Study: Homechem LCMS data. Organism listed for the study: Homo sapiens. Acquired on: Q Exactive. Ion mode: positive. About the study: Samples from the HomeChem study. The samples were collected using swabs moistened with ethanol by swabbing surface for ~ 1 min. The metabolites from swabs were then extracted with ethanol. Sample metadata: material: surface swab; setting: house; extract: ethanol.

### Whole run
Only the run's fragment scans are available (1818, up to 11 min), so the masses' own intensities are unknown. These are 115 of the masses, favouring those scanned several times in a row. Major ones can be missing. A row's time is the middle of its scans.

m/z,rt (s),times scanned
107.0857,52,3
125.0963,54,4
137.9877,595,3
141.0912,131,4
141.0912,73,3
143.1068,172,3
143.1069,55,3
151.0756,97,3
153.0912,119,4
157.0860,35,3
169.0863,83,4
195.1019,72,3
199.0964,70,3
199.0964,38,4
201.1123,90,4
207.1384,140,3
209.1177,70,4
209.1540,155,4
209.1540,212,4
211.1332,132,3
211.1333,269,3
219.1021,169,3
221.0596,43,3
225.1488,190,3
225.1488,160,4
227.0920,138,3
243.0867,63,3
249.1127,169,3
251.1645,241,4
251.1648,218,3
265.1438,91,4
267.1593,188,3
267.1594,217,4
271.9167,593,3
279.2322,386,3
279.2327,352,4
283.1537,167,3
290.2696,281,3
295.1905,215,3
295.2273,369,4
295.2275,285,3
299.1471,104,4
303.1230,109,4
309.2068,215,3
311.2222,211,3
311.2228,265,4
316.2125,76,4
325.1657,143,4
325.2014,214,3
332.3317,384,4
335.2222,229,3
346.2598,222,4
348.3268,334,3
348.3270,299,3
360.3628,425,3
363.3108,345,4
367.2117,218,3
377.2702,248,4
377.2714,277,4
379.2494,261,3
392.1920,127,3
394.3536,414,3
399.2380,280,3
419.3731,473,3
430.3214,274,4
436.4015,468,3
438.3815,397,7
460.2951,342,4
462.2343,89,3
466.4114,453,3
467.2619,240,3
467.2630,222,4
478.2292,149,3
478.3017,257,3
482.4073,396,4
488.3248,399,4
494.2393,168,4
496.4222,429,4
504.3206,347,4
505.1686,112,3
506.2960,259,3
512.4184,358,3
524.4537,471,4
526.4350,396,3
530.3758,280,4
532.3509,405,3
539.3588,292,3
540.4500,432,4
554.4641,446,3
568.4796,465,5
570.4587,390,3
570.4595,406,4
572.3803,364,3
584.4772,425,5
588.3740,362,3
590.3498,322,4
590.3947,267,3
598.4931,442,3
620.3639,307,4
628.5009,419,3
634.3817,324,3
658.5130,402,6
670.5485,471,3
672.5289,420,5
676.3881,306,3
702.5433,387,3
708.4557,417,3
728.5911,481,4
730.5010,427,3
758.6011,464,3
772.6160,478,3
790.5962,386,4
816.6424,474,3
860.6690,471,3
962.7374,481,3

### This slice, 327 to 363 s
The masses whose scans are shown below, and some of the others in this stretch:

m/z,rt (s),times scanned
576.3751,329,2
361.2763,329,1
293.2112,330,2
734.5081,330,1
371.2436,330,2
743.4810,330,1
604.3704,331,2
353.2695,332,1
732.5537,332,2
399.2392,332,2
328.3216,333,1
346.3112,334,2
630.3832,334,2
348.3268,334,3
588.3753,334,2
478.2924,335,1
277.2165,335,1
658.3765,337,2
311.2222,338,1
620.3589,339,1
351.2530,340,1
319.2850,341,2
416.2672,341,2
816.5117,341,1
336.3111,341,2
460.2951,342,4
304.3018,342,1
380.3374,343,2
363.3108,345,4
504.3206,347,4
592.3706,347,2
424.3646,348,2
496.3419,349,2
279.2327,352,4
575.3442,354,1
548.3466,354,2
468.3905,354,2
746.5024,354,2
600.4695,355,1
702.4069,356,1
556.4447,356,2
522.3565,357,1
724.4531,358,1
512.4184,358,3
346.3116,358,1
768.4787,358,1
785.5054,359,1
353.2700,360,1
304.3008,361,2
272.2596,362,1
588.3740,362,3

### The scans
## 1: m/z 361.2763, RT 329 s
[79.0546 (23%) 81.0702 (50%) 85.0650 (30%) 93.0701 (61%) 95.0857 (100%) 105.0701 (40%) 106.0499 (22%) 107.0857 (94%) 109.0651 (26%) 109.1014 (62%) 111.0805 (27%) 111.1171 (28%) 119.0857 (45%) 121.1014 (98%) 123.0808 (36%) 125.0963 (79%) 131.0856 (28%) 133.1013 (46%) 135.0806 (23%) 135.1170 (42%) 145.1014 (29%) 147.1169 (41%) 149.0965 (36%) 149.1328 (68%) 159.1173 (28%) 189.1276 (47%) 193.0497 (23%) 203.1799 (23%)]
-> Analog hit: FA 18:3;O2 | [M+H-H2O]+ | delta +68.0626 | +C5H8. Ion formula C23H37O3+. The link is tentative.
Fragment ions:
- 203.1799 = C15H23+ (C8H14O3 lost)
- 189.1276 = C13H17O+ (C10H20O2 lost)
- 159.1173 = C12H15+
- 149.1328 = C11H17+
- 149.0965 = C10H13O+
- 147.1169 = C11H15+
- 145.1014 = C11H13+
- 135.1170 = C10H15+
- 135.0806 = C9H11O+
- 133.1013 = C10H13+
- 131.0856 = C10H11+
- 125.0963 = C8H13O+
- 123.0808 = C8H11O+
- 121.1014 = C9H13+
- 119.0857 = C9H11+
- 111.0805 = C7H11O+
- 109.1014 = C8H13+
- 109.0651 = C7H9O+
- 107.0857 = C8H11+
- 105.0701 = C8H9+
- 95.0857 = C7H11+
- 93.0701 = C7H9+
- 85.0650 = C5H9O+
- 81.0702 = C6H9+
- 79.0546 = C6H7+

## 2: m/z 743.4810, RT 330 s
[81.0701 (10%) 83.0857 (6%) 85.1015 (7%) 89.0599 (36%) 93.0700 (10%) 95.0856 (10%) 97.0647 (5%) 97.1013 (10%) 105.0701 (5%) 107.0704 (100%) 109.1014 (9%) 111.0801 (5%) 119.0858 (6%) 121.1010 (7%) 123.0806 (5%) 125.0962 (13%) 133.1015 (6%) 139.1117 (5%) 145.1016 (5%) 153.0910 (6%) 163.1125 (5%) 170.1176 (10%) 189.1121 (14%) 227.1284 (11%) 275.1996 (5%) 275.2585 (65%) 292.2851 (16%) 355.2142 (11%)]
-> Small ions: 163.1125 C11H15O+, 145.1016 C11H13+, 133.1015 C10H13+, 125.0962 C8H13O+, 123.0806 C8H11O+, 121.1010 C9H13+, 119.0858 C9H11+, 109.1014 C8H13+, 107.0704 C4H11O3+, 97.1013 C7H13+, 95.0856 C7H11+, 93.0700 C7H9+, 89.0599 C4H9O2+, 85.1015 C6H13+, 83.0857 C6H11+, 81.0701 C6H9+. Tentative formulas, best first: C37H67N4O11+, score 0.16. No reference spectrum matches.

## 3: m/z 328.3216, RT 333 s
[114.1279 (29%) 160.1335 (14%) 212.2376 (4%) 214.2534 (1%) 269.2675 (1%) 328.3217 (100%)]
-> Composition C20H42NO2+; not identified further. Likely class: Carboxylic acids and derivatives.
Fragment ions:
- 328.3217 = precursor
- 214.2534 = C14H32N+ (C6H10O2 lost)
- 212.2376 = C14H30N+ (C6H12O2 lost)
- 160.1335 = C8H18NO2+ (C12H24 lost)
- 114.1279 = C7H16N+

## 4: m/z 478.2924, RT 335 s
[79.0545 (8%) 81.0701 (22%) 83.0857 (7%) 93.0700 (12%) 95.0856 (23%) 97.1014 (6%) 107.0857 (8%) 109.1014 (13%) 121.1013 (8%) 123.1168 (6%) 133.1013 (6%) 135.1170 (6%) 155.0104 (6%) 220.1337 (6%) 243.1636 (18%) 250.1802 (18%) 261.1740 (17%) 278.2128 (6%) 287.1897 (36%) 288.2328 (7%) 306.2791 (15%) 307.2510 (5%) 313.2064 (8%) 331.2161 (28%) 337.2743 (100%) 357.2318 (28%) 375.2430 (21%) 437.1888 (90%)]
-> lysophosphatidylethanolamine; LPE 18:2; C23H44NO7P; [M+H]+.
Fragment ions:
- 357.2318 = C22H31NO3+•
- 337.2743 = C21H37O3+ (C2H8NO4P lost)
- 331.2161 = C20H29NO3+•
- 306.2791 = C20H36NO+ (C3H9O6P lost)
- 278.2128 = C17H28NO2+
- 261.1740 = C16H23NO2+•
- 250.1802 = C15H24NO2+
- 220.1337 = C13H18NO2+
- 155.0104 = C3H8O5P+
- 135.1170 = C10H15+
- 133.1013 = C10H13+
- 123.1168 = C9H15+
- 121.1013 = C9H13+
- 109.1014 = C8H13+
- 107.0857 = C8H11+
- 97.1014 = C7H13+
- 95.0856 = C7H11+
- 93.0700 = C7H9+
- 83.0857 = C6H11+
- 81.0701 = C6H9+
- 79.0545 = C6H7+

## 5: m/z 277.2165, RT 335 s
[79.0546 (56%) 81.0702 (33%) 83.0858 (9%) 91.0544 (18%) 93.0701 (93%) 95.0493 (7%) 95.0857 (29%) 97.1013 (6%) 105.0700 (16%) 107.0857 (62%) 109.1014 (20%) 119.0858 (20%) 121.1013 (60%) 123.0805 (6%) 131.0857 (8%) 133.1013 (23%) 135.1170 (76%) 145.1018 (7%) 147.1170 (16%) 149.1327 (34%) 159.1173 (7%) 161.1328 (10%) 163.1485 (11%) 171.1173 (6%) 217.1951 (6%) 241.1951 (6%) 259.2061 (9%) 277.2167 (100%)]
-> Composition C18H29O2+; not identified further.
Fragment ions:
- 277.2167 = precursor
- 259.2061 = C18H27O+ (H2O lost)
- 241.1951 = C18H25+ (2 H2O lost)
- 217.1951 = C16H25+ (C2H4O2 lost)
- 163.1485 = C12H19+ (C6H10O2 lost)
- 161.1328 = C12H17+ (C6H12O2 lost)
- 159.1173 = C12H15+ (C6H14O2 lost)
- 149.1327 = C11H17+ (C7H12O2 lost)
- 147.1170 = C11H15+ (C7H14O2 lost)
- 145.1018 = C11H13+ (C7H16O2 lost)
- 135.1170 = C10H15+ (C8H14O2 lost)
- 133.1013 = C10H13+ (C8H16O2 lost)
- 131.0857 = C10H11+ (C8H18O2 lost)
- 123.0805 = C8H11O+ (C10H18O lost)
- 121.1013 = C9H13+ (C9H16O2 lost)
- 119.0858 = C9H11+ (C9H18O2 lost)
- 109.1014 = C8H13+ (C10H16O2 lost)
- 107.0857 = C8H11+ (C10H18O2 lost)
- 105.0700 = C8H9+ (C10H20O2 lost)
- 97.1013 = C7H13+ (C11H16O2 lost)
- 95.0857 = C7H11+ (C11H18O2 lost)
- 95.0493 = C6H7O+ (C12H22O lost)
- 93.0701 = C7H9+ (C11H20O2 lost)
- 91.0544 = C7H7+ (C11H22O2 lost)
- 83.0858 = C6H11+ (C12H18O2 lost)
- 81.0702 = C6H9+ (C12H20O2 lost)
- 79.0546 = C6H7+ (C12H22O2 lost)

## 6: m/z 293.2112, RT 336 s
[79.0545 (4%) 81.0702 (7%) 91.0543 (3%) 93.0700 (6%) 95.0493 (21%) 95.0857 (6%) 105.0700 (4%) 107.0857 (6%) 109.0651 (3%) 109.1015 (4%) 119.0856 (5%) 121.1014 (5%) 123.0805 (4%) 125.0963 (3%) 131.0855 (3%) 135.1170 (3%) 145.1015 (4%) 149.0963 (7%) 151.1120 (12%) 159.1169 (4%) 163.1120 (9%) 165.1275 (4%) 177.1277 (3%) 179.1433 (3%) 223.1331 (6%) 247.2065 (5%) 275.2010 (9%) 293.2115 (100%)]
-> Composition C18H29O3+; not identified further.
Fragment ions:
- 293.2115 = precursor
- 275.2010 = C18H27O2+ (H2O lost)
- 247.2065 = C17H27O+ (CH2O2 lost)
- 223.1331 = C13H19O3+ (C5H10 lost)
- 179.1433 = C12H19O+ (C6H10O2 lost)
- 177.1277 = C12H17O+ (C6H12O2 lost)
- 165.1275 = C11H17O+ (C7H12O2 lost)
- 163.1120 = C11H15O+ (C7H14O2 lost)
- 159.1169 = C12H15+ (C6H14O3 lost)
- 151.1120 = C10H15O+ (C8H14O2 lost)
- 149.0963 = C10H13O+ (C8H16O2 lost)
- 145.1015 = C11H13+ (C7H16O3 lost)
- 135.1170 = C10H15+ (C8H14O3 lost)
- 131.0855 = C10H11+ (C8H18O3 lost)
- 125.0963 = C8H13O+ (C10H16O2 lost)
- 123.0805 = C8H11O+ (C10H18O2 lost)
- 121.1014 = C9H13+ (C9H16O3 lost)
- 119.0856 = C9H11+ (C9H18O3 lost)
- 109.1015 = C8H13+ (C10H16O3 lost)
- 109.0651 = C7H9O+ (C11H20O2 lost)
- 107.0857 = C8H11+ (C10H18O3 lost)
- 105.0700 = C8H9+ (C10H20O3 lost)
- 95.0857 = C7H11+ (C11H18O3 lost)
- 95.0493 = C6H7O+ (C12H22O2 lost)
- 93.0700 = C7H9+
- 91.0543 = C7H7+
- 81.0702 = C6H9+
- 79.0545 = C6H7+

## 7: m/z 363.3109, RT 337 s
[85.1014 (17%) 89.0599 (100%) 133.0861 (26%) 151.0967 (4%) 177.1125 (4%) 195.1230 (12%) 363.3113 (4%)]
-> Composition C20H43O5+; not identified further. Likely class: Organooxygen compounds.
Fragment ions:
- 363.3113 = precursor
- 195.1230 = C8H19O5+ (C12H24 lost)
- 151.0967 = C6H15O4+
- 85.1014 = C6H13+

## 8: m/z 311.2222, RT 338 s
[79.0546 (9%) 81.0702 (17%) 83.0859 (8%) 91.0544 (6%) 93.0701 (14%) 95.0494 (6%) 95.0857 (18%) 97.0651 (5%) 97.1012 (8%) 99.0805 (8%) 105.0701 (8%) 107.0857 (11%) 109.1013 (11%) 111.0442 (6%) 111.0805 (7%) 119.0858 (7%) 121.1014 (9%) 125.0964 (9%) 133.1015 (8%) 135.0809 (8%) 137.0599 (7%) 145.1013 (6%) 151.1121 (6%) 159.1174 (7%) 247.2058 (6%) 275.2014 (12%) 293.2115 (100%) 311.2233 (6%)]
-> Composition C18H31O4+; not identified further.
Fragment ions:
- 311.2233 = precursor
- 293.2115 = C18H29O3+ (H2O lost)
- 275.2014 = C18H27O2+ (2 H2O lost)
- 247.2058 = C17H27O+ (CH2O2 + H2O lost)
- 159.1174 = C12H15+
- 151.1121 = C10H15O+ (C8H16O3 lost)
- 145.1013 = C11H13+
- 137.0599 = C8H9O2+ (C10H22O2 lost)
- 135.0809 = C9H11O+ (C9H20O3 lost)
- 133.1015 = C10H13+ (C8H18O4 lost)
- 125.0964 = C8H13O+ (C10H18O3 lost)
- 121.1014 = C9H13+ (C9H18O4 lost)
- 119.0858 = C9H11+ (C9H20O4 lost)
- 111.0805 = C7H11O+
- 111.0442 = C6H7O2+
- 109.1013 = C8H13+
- 107.0857 = C8H11+
- 105.0701 = C8H9+
- 99.0805 = C6H11O+
- 97.1012 = C7H13+
- 97.0651 = C6H9O+
- 95.0857 = C7H11+
- 95.0494 = C6H7O+
- 93.0701 = C7H9+
- 91.0544 = C7H7+
- 83.0859 = C6H11+
- 81.0702 = C6H9+
- 79.0546 = C6H7+

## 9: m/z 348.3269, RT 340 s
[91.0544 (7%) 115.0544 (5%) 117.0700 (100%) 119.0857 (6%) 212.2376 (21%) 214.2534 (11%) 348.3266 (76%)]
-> Composition C23H42NO+; not identified further. Likely class: Benzene and substituted derivatives.
Fragment ions:
- 348.3266 = precursor
- 214.2534 = C14H32N+ (C9H10O lost)
- 212.2376 = C14H30N+ (C9H12O lost)
- 119.0857 = C9H11+
- 117.0700 = C9H9+
- 115.0544 = C9H7+
- 91.0544 = C7H7+

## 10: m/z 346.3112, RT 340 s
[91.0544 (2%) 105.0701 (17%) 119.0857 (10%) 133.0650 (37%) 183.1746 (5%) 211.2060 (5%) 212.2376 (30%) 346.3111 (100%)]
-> Ion C23H40NO+, likely [M]+ of C23H40NO; structure open.
Candidates for C23H40NO [M]+, with the chance of each:
- CCCCCCCCCCCC[N+](C)(C)Cc1ccc(C(C)=O)cc1 (in silico) 0.18
- none of these 0.82
Fragment ions:
- 346.3111 = precursor
- 212.2376 = C14H30N+ (C9H10O lost)
- 211.2060 = C14H27O+ (C9H13N lost)
- 183.1746 = C12H23O+ (C11H17N lost)
- 133.0650 = C9H9O+
- 119.0857 = C9H11+
- 105.0701 = C8H9+
- 91.0544 = C7H7+

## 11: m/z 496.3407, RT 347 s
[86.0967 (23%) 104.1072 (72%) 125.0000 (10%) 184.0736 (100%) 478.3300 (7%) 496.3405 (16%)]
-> lysophosphatidylcholine; LPC 16:0; C24H50NO7P; [M+H]+.
Fragment ions:
- 496.3405 = precursor
- 478.3300 = C24H49NO6P+ (H2O lost)
- 184.0736 = C5H15NO4P+
- 125.0000 = C2H6O4P+
- 104.1072 = C5H14NO+
- 86.0967 = C5H12N+

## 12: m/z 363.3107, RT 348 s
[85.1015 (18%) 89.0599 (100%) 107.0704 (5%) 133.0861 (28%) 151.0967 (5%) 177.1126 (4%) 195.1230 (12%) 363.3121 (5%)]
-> Composition C20H43O5+; not identified further. Likely class: Organooxygen compounds.
Fragment ions:
- 363.3121 = precursor
- 195.1230 = C8H19O5+ (C12H24 lost)
- 151.0967 = C6H15O4+
- 107.0704 = C4H11O3+
- 85.1015 = C6H13+

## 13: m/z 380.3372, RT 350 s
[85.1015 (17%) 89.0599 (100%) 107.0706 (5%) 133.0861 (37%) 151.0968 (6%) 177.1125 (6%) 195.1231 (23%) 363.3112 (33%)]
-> Likely 3,6,9,12-Tetraoxatetracosan-1-ol, CCCCCCCCCCCCOCCOCCOCCOCCO or a close isomer (C20H42O5, [M+NH4]+). Likely class: Organooxygen compounds.
Fragment ions:
- 363.3112 = C20H43O5+ (NH3 lost)
- 195.1231 = C8H19O5+ (C12H27N lost)
- 151.0968 = C6H15O4+
- 107.0706 = C4H11O3+
- 85.1015 = C6H13+

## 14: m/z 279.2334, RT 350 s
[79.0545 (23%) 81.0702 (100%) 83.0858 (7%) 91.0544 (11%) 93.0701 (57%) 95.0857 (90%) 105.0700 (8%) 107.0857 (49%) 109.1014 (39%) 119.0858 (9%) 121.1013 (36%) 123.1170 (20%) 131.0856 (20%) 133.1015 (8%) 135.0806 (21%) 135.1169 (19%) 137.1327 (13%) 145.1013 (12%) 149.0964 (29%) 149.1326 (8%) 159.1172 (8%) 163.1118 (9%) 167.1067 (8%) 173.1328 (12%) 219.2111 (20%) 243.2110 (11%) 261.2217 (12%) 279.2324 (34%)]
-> Composition C18H31O2+; not identified further.
Fragment ions:
- 279.2324 = precursor
- 261.2217 = C18H29O+ (H2O lost)
- 243.2110 = C18H27+ (2 H2O lost)
- 219.2111 = C16H27+ (C2H4O2 lost)
- 167.1067 = C10H15O2+ (C8H16 lost)
- 163.1118 = C11H15O+ (C7H16O lost)
- 149.1326 = C11H17+ (C7H14O2 lost)
- 149.0964 = C10H13O+ (C8H18O lost)
- 145.1013 = C11H13+
- 137.1327 = C10H17+ (C8H14O2 lost)
- 135.1169 = C10H15+ (C8H16O2 lost)
- 135.0806 = C9H11O+ (C9H20O lost)
- 133.1015 = C10H13+ (C8H18O2 lost)
- 131.0856 = C10H11+
- 123.1170 = C9H15+ (C9H16O2 lost)
- 121.1013 = C9H13+ (C9H18O2 lost)
- 119.0858 = C9H11+ (C9H20O2 lost)
- 109.1014 = C8H13+ (C10H18O2 lost)
- 107.0857 = C8H11+ (C10H20O2 lost)
- 105.0700 = C8H9+ (C10H22O2 lost)
- 95.0857 = C7H11+ (C11H20O2 lost)
- 93.0701 = C7H9+ (C11H22O2 lost)
- 91.0544 = C7H7+ (C11H24O2 lost)
- 83.0858 = C6H11+ (C12H20O2 lost)
- 81.0702 = C6H9+ (C12H22O2 lost)
- 79.0545 = C6H7+

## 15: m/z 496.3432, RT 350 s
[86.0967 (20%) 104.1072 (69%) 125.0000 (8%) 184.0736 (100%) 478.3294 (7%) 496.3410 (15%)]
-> [M+H]+ of LPC 16:0, C24H50NO7P; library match, given at the level the spectrum supports. Compound class: lysophosphatidylcholine.
Fragment ions:
- 496.3410 = precursor
- 478.3294 = C24H49NO6P+ (H2O lost)
- 184.0736 = C5H15NO4P+
- 125.0000 = C2H6O4P+
- 104.1072 = C5H14NO+
- 86.0967 = C5H12N+

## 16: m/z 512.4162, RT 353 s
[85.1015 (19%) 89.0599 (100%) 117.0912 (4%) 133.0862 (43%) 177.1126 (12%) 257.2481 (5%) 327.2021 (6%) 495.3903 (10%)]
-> Composition C26H58NO8+; not identified further. Likely class: Organooxygen compounds.
Fragment ions:
- 495.3903 = C26H55O8+ (NH3 lost)
- 327.2021 = C14H31O8+ (C12H27N lost)
- 257.2481 = C16H33O2+
- 177.1126 = C8H17O4+
- 133.0862 = C6H13O3+
- 117.0912 = C6H13O2+
- 89.0599 = C4H9O2+
- 85.1015 = C6H13+

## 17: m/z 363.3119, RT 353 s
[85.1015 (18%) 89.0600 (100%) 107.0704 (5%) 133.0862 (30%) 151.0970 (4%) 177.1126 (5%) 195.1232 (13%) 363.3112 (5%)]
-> Elutes with scan 13, and together they fit one molecule, C20H42O5, as [M+NH4]+ there and [M+H]+ here. That would make the ion C20H43O5+.
Fragment ions:
- 363.3112 = precursor
- 195.1232 = C8H19O5+ (C12H24 lost)
- 151.0970 = C6H15O4+
- 107.0704 = C4H11O3+
- 85.1015 = C6H13+

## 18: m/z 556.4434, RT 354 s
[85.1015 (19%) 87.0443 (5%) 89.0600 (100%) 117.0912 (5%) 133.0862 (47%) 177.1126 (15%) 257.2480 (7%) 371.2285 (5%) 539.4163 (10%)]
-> Composition C28H62NO9+; not identified further. Likely class: Organooxygen compounds.
Fragment ions:
- 539.4163 = C28H59O9+ (NH3 lost)
- 371.2285 = C16H35O9+ (C12H27N lost)
- 257.2480 = C16H33O2+
- 177.1126 = C8H17O4+
- 133.0862 = C6H13O3+
- 117.0912 = C6H13O2+
- 89.0600 = C4H9O2+
- 87.0443 = C4H7O2+
- 85.1015 = C6H13+

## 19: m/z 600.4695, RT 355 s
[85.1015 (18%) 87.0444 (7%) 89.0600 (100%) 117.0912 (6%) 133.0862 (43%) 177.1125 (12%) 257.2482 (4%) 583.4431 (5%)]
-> Composition C30H66NO10+; not identified further. Likely class: Organooxygen compounds.
Fragment ions:
- 583.4431 = C30H63O10+ (NH3 lost)
- 257.2482 = C16H33O2+
- 177.1125 = C8H17O4+
- 133.0862 = C6H13O3+
- 117.0912 = C6H13O2+
- 89.0600 = C4H9O2+
- 87.0444 = C4H7O2+
- 85.1015 = C6H13+

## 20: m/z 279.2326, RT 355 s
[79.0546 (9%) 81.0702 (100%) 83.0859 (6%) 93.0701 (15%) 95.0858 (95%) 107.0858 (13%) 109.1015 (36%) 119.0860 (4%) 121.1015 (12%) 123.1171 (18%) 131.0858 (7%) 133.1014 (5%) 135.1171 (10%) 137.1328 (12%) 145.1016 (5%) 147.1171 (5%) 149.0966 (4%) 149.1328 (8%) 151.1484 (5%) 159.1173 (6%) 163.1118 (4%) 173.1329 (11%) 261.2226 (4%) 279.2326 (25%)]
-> [M+H]+ of FA 18:3, C18H30O2; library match, given at the level the spectrum supports. Compound class: fatty acid.
Fragment ions:
- 279.2326 = precursor
- 261.2226 = C18H29O+ (H2O lost)
- 163.1118 = C11H15O+ (C7H16O lost)
- 151.1484 = C11H19+ (C7H12O2 lost)
- 149.1328 = C11H17+ (C7H14O2 lost)
- 149.0966 = C10H13O+ (C8H18O lost)
- 147.1171 = C11H15+ (C7H16O2 lost)
- 145.1016 = C11H13+
- 137.1328 = C10H17+ (C8H14O2 lost)
- 135.1171 = C10H15+ (C8H16O2 lost)
- 133.1014 = C10H13+ (C8H18O2 lost)
- 131.0858 = C10H11+
- 123.1171 = C9H15+ (C9H16O2 lost)
- 121.1015 = C9H13+ (C9H18O2 lost)
- 119.0860 = C9H11+ (C9H20O2 lost)
- 109.1015 = C8H13+ (C10H18O2 lost)
- 107.0858 = C8H11+ (C10H20O2 lost)
- 95.0858 = C7H11+ (C11H20O2 lost)
- 93.0701 = C7H9+ (C11H22O2 lost)
- 83.0859 = C6H11+ (C12H20O2 lost)
- 81.0702 = C6H9+ (C12H22O2 lost)
- 79.0546 = C6H7+

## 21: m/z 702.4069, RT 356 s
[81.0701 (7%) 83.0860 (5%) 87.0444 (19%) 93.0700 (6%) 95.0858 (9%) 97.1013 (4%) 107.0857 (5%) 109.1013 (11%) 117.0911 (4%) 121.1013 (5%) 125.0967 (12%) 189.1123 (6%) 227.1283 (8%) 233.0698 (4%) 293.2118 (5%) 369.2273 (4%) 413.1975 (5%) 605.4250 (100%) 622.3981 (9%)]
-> Composition C30H65NNaO13S+; not identified further. Another ion of the same compound would help confirm this.
Fragment ions:
- 622.3981 = C29H61NNaO9S+ (CH4O4 lost)
- 605.4250 = C30H62NaO10+ (H3NO3S lost)
- 369.2273 = C20H33O6+
- 293.2118 = C18H29O3+
- 227.1283 = C12H19O4+
- 189.1123 = C9H17O4+
- 125.0967 = C8H13O+
- 121.1013 = C9H13+
- 117.0911 = C6H13O2+
- 109.1013 = C8H13+
- 107.0857 = C8H11+
- 97.1013 = C7H13+
- 95.0858 = C7H11+
- 93.0700 = C7H9+
- 87.0444 = C4H7O2+
- 83.0860 = C6H11+
- 81.0701 = C6H9+

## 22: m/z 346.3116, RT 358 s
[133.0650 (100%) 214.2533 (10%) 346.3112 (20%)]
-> Composition C23H40NO+; not identified further.
Fragment ions:
- 346.3112 = precursor
- 214.2533 = C14H32N+ (C9H8O lost)
- 133.0650 = C9H9O+

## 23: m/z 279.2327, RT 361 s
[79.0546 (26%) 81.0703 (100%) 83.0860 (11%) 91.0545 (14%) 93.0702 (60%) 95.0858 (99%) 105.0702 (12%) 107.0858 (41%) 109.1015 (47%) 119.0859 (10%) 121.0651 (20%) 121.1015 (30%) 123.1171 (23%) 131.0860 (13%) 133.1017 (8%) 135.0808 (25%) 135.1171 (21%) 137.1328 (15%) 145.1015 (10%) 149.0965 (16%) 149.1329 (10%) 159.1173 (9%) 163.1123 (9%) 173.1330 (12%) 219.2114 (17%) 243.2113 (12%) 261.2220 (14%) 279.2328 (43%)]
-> Composition C18H31O2+; not identified further. Likely class: Fatty Acyls.
Fragment ions:
- 279.2328 = precursor
- 261.2220 = C18H29O+ (H2O lost)
- 243.2113 = C18H27+ (2 H2O lost)
- 219.2114 = C16H27+ (C2H4O2 lost)
- 163.1123 = C11H15O+ (C7H16O lost)
- 149.1329 = C11H17+ (C7H14O2 lost)
- 149.0965 = C10H13O+ (C8H18O lost)
- 145.1015 = C11H13+
- 137.1328 = C10H17+ (C8H14O2 lost)
- 135.1171 = C10H15+ (C8H16O2 lost)
- 135.0808 = C9H11O+ (C9H20O lost)
- 133.1017 = C10H13+ (C8H18O2 lost)
- 131.0860 = C10H11+
- 123.1171 = C9H15+ (C9H16O2 lost)
- 121.1015 = C9H13+ (C9H18O2 lost)
- 121.0651 = C8H9O+ (C10H22O lost)
- 119.0859 = C9H11+ (C9H20O2 lost)
- 109.1015 = C8H13+ (C10H18O2 lost)
- 107.0858 = C8H11+ (C10H20O2 lost)
- 105.0702 = C8H9+ (C10H22O2 lost)
- 95.0858 = C7H11+ (C11H20O2 lost)
- 93.0702 = C7H9+ (C11H22O2 lost)
- 91.0545 = C7H7+ (C11H24O2 lost)
- 83.0860 = C6H11+ (C12H20O2 lost)
- 81.0703 = C6H9+ (C12H22O2 lost)
- 79.0546 = C6H7+

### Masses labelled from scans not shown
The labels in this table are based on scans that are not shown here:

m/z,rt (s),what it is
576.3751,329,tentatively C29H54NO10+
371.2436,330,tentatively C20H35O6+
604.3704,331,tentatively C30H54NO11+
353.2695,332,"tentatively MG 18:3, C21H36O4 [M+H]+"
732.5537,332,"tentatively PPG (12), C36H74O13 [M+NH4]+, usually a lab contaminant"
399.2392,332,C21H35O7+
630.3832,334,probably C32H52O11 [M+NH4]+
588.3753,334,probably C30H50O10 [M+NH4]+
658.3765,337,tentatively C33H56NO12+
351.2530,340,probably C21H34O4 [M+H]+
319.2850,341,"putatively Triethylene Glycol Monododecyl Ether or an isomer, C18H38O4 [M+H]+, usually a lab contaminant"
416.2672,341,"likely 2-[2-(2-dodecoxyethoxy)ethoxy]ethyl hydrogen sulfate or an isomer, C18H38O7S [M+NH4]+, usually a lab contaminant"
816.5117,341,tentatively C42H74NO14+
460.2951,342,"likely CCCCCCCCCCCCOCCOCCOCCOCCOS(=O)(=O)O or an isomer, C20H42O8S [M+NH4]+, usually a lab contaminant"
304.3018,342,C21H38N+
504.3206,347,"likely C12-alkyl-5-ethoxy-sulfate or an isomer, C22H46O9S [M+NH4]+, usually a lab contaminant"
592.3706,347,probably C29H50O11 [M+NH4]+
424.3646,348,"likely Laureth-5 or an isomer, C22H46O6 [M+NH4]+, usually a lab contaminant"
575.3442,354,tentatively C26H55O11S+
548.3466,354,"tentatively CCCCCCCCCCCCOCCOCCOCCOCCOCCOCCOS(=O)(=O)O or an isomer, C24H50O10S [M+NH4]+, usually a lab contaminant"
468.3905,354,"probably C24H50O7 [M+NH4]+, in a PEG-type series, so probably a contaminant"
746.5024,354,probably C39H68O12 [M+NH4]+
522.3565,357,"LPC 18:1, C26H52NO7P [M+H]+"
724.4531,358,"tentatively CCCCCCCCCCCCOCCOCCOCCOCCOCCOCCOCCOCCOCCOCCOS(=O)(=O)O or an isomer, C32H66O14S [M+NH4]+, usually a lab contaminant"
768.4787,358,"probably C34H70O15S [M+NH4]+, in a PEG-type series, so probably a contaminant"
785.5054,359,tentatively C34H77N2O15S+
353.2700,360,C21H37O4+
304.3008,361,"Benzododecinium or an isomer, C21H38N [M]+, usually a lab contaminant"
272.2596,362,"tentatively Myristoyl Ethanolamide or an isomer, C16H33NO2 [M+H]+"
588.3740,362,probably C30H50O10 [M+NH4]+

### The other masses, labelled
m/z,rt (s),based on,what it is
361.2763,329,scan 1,C23H37O3+
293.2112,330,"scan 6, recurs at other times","C18H29O3+ (perhaps background, or a peak's tail)"
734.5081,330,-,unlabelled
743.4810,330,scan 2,unlabelled
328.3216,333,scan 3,C20H42NO2+
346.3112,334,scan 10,probably C23H40NO [M]+
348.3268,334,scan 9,C23H42NO+
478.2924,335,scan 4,"LPE 18:2, C23H44NO7P [M+H]+"
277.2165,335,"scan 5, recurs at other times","C18H29O2+ (perhaps background, or a peak's tail)"
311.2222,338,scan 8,C18H31O4+
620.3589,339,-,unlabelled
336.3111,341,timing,"probably [M+NH4]+ of the molecule that gives 319.2850 (putatively Triethylene Glycol Monododecyl Ether or an isomer), usually a lab contaminant"
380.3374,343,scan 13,"likely 3,6,9,12-Tetraoxatetracosan-1-ol or an isomer, C20H42O5 [M+NH4]+, usually a lab contaminant"
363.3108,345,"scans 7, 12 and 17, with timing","probably [M+H]+ of the molecule that gives 380.3374 (likely 3,6,9,12-Tetraoxatetracosan-1-ol or an isomer), usually a lab contaminant"
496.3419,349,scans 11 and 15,"LPC 16:0, C24H50NO7P [M+H]+"
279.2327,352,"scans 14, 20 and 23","putatively FA 18:3, C18H30O2 [M+H]+"
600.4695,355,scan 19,"C30H66NO10+, in a PEG-type series, so probably a contaminant"
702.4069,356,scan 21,probably C30H65NNaO13S+
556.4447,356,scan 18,"C28H62NO9+, in a PEG-type series, so probably a contaminant"
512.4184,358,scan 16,"C26H58NO8+, in a PEG-type series, so probably a contaminant"
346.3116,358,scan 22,C23H40NO+

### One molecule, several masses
- At 341 s, 2 masses probably come from one molecule, putatively Triethylene Glycol Monododecyl Ether or an isomer (C18H38O4), usually a lab contaminant: 319.2850 [M+H]+ and 336.3111 [M+NH4]+.
- At 343 s, 2 masses probably come from one molecule, likely 3,6,9,12-Tetraoxatetracosan-1-ol or an isomer (C20H42O5), usually a lab contaminant: 380.3374 [M+NH4]+ and 363.3108 [M+H]+.